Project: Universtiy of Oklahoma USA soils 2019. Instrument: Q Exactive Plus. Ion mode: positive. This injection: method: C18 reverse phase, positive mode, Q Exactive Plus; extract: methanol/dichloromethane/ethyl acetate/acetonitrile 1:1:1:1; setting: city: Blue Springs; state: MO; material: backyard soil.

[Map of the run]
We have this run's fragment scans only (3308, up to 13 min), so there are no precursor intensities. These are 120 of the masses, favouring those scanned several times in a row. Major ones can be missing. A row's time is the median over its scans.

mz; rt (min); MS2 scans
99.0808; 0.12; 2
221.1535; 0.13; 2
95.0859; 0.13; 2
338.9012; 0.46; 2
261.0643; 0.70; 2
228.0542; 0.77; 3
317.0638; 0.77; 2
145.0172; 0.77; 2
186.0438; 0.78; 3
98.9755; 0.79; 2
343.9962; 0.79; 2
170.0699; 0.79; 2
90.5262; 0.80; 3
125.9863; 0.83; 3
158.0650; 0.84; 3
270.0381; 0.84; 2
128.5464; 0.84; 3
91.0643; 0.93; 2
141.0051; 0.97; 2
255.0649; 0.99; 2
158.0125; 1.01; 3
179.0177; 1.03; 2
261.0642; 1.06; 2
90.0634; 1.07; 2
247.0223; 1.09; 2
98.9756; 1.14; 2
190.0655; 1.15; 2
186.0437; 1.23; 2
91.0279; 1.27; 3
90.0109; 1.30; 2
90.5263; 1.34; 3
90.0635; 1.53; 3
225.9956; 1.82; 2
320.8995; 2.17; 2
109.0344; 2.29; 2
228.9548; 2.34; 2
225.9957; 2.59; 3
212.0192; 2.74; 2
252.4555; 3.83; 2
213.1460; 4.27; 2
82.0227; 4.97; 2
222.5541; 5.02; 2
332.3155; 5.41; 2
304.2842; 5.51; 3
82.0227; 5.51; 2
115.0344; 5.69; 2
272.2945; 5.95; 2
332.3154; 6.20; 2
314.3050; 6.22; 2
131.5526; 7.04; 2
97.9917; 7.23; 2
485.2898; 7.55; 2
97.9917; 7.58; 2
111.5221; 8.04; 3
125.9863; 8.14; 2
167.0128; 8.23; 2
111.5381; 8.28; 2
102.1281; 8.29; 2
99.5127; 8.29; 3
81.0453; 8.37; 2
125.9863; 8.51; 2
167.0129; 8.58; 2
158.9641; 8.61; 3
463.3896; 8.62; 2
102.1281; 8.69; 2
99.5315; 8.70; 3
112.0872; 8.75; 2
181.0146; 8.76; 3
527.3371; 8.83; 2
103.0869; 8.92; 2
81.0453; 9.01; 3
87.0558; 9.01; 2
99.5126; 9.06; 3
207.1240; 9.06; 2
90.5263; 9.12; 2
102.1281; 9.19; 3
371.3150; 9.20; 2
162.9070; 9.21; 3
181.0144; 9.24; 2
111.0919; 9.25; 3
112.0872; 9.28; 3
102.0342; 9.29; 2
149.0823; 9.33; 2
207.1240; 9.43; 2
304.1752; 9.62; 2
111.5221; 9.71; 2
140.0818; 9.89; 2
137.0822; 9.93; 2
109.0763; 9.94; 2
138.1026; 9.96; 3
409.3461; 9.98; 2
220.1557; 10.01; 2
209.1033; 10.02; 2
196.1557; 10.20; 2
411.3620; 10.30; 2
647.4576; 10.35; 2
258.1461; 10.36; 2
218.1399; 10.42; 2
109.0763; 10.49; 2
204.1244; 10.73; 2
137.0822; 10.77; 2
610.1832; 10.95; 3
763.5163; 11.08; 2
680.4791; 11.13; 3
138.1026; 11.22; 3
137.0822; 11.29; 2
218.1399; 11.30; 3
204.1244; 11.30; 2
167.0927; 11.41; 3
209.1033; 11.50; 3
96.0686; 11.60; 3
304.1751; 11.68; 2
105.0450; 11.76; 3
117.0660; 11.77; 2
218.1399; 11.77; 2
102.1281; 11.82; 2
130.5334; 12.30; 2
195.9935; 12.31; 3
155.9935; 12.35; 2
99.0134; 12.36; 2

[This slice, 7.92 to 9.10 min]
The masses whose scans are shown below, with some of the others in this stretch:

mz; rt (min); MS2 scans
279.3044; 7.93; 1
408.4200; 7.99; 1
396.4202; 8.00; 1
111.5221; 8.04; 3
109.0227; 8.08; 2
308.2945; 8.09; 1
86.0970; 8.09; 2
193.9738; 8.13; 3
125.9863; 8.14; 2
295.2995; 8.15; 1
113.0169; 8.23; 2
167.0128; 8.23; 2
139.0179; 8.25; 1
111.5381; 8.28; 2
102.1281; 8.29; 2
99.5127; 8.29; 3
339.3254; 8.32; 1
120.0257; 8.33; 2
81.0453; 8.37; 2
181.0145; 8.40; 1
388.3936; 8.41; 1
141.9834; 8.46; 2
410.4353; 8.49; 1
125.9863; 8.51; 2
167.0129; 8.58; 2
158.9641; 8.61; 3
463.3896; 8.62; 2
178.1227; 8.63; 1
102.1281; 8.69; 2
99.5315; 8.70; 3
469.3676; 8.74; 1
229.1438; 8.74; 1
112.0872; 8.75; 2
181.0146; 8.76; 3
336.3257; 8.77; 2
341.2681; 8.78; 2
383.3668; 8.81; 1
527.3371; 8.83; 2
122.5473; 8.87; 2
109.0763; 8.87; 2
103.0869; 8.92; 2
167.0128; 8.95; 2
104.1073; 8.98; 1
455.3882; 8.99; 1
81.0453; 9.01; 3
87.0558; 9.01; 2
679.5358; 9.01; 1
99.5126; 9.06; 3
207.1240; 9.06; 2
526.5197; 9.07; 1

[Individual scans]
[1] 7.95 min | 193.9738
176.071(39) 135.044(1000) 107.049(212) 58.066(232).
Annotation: No confident formula. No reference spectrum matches.

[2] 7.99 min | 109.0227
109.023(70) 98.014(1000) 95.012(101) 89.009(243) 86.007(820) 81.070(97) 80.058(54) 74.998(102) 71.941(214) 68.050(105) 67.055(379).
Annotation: No confident formula. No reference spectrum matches.

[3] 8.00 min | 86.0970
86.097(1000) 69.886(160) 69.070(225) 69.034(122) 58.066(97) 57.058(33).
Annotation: Mass differences fit NH3 to 69.070, C2H4 to 58.066. Assigned product ions: 69.070 C5H9+, 58.066 C3H8N+. C5H12N+; most likely C5H11N as [M+H]+. No structure assigned. (p = 0.85).
Candidates for C5H11N [M+H]+, with the chance of each:
2-ethyl-2-methylaziridine, CCC1(C)CN1 (0.11)
2-ethyl-3-methylaziridine, CCC1NC1C (0.10)
Piperidine, C1CCNCC1 (0.06)
3-methylbut-3-en-2-amine, C=C(C)C(C)N (0.03)
none of these (0.70)

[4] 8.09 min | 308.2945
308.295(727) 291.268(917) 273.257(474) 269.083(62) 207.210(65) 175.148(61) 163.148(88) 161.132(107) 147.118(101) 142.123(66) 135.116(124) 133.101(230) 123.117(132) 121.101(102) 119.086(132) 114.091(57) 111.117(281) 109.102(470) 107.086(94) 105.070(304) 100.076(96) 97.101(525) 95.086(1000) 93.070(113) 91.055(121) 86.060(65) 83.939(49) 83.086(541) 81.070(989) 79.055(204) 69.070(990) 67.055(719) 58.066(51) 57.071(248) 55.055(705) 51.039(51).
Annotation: Fragment formulas: 95.086 C7H11+, 83.086 C6H11+, 81.070 C6H9+, 69.070 C5H9+, 67.055 C5H7+, 55.055 C4H7+. The ion is C20H38NO+. (p = 1.00)

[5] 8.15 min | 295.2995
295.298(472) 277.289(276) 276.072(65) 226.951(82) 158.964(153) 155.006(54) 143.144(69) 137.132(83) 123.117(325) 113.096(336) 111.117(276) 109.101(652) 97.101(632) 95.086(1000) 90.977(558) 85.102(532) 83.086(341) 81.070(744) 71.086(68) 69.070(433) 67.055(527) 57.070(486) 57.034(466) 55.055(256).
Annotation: Assigned product ions: 95.086 C7H11+, 81.070 C6H9+. The ion is C20H39O+. (p = 0.99)

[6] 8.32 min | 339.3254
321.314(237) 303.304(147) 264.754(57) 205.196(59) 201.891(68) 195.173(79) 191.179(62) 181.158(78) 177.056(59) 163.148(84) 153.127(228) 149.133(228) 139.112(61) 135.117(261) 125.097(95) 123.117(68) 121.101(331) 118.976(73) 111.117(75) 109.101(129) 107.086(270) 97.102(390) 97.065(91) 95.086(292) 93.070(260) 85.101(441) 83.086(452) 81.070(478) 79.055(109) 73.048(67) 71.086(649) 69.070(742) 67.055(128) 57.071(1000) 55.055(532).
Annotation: The ion is C22H43O2+. (p = 1.00) Likely class: Fatty Acyls.

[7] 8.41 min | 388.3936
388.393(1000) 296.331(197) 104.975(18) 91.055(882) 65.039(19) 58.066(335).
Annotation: The ion is C27H50N+. (p = 1.00) Likely class: Benzene and substituted derivatives.

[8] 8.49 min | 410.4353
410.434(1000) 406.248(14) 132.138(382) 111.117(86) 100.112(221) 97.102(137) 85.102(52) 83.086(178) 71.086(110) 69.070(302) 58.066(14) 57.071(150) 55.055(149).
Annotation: C27H56NO+; most likely C27H55NO as [M+H]+. No structure assigned. (p = 0.76)

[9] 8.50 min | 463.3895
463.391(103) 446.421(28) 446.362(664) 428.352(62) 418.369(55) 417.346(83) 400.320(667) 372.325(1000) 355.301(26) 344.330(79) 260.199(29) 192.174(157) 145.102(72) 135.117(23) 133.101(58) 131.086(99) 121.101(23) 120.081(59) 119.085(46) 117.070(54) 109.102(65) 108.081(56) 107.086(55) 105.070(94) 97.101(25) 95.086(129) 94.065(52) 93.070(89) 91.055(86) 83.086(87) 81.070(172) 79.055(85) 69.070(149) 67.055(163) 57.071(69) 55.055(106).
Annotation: The ion is C28H51N2O3+. (p = 0.94)

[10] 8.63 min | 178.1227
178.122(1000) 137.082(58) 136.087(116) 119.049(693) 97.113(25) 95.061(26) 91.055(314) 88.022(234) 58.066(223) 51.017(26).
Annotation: The ion is C11H16NO+. (p = 1.00).
Candidates for C11H16NO [M]+, with the chance of each:
trimethyl(phenacyl)azanium, C[N+](C)(C)CC(=O)c1ccccc1 (0.31)
(4-formylphenyl)methyl-trimethylazanium, C[N+](C)(C)Cc1ccc(C=O)cc1 (0.07)
trimethyl-(2-oxo-1-phenylethyl)azanium, C[N+](C)(C)C(C=O)c1ccccc1 (0.04)
none of these (0.58)

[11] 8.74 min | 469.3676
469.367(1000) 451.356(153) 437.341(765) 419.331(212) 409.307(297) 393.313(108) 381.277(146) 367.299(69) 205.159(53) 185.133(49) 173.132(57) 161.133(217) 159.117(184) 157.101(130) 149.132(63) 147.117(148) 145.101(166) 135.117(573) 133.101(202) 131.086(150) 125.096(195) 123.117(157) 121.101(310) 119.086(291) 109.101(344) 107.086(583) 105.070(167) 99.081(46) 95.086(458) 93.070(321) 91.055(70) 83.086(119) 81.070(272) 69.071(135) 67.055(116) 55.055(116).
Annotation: Fragment formulas: 437.341 C30H45O2+, 107.086 C8H11+. The ion is C31H49O3+. (p = 1.00)

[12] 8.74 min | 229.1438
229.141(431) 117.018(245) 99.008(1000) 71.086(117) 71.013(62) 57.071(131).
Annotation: The ion is C12H21O4+. (p = 1.00) Likely class: Fatty Acyls. May be an in-source fragment.

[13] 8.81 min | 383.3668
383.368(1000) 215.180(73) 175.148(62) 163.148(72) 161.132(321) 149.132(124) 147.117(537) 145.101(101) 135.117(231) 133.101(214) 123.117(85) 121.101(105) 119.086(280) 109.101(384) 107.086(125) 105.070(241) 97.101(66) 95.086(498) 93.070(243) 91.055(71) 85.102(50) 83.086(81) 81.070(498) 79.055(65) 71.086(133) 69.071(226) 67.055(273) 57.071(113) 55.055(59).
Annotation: The ion is C28H47+. (p = 1.00). Likely class: Steroids and steroid derivatives.
Candidates, with the chance of each:
Campesterol, CC(C)C(C)CCC(C)C1CCC2C3CC=C4CC(O)CCC4(C)C3CCC12C as [M+H-H2O]+ (0.26)
6alpha-hydroxycampestanol, CC(C)C(C)CCC(C)C1CCC2C3CC(O)C4CC(O)CCC4(C)C3CCC12C as [M+H-2H2O]+ (0.04)
none of these (0.70)

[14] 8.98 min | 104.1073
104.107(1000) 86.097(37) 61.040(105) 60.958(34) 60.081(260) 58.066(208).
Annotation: Fragments: 60.081 C3H10N+, 58.066 C3H8N+. The ion is C5H14NO+. (p = 0.98) Likely class: Organonitrogen compounds.

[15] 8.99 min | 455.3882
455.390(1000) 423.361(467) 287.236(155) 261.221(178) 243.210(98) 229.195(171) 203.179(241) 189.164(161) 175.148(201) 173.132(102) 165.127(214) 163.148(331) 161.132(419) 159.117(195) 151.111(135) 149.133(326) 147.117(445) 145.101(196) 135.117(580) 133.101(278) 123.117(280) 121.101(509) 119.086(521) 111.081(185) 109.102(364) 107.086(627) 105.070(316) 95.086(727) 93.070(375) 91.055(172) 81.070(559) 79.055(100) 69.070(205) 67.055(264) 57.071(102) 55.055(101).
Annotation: The ion is C31H51O2+. (p = 1.00) Likely class: Prenol lipids.

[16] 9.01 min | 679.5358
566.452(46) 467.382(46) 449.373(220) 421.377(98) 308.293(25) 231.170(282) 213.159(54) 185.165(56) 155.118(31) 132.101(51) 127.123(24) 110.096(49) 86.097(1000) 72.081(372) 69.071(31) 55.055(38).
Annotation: Ion formula probably C38H71N4O6+. (p = 0.80)

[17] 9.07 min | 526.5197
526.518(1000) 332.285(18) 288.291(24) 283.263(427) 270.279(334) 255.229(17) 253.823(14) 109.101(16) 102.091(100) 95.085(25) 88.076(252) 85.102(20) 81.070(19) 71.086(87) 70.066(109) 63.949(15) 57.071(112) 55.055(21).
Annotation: Assigned ions: 283.263 C18H35O2+, 270.279 C17H36NO+, 71.086 C5H11+, 57.071 C4H9+. The ion is C33H68NO3+. (p = 0.98)

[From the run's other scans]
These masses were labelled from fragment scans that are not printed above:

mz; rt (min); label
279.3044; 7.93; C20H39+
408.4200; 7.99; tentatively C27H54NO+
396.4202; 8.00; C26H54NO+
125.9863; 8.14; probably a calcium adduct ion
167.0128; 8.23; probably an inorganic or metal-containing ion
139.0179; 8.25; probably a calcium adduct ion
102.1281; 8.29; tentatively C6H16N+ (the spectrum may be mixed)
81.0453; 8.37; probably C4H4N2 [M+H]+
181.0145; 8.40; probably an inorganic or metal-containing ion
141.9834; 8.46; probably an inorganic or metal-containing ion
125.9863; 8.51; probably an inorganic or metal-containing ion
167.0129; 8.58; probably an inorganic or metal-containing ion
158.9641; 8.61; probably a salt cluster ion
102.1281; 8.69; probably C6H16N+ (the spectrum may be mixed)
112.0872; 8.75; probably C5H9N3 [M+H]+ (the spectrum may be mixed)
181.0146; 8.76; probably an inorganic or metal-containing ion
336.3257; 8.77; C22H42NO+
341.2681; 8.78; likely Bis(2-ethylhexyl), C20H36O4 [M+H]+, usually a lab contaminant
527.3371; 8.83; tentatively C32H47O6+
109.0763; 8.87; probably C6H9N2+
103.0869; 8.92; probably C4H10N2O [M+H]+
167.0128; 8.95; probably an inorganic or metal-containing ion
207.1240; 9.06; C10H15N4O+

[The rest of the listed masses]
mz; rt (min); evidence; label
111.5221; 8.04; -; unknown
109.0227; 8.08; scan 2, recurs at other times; unknown (perhaps background, or a peak's tail)
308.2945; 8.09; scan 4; C20H38NO+
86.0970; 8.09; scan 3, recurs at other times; probably C5H11N [M+H]+ (perhaps background, or a peak's tail)
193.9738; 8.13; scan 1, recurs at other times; unknown (perhaps background, or a peak's tail)
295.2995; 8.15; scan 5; C20H39O+
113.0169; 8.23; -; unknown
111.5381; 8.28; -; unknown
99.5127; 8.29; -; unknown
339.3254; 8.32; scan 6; C22H43O2+
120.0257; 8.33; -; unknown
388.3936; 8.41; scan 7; C27H50N+
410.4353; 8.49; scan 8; probably C27H55NO [M+H]+
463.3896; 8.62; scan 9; C28H51N2O3+
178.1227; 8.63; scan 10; C11H16NO+
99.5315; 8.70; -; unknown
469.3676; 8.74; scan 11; C31H49O3+
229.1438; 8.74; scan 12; C12H21O4+
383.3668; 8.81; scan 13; C28H47+
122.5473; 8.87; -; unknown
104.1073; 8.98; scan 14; C5H14NO+
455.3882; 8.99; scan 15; C31H51O2+
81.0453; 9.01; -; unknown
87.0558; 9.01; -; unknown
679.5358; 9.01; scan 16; tentatively C38H71N4O6+
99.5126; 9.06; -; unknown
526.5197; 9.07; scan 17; C33H68NO3+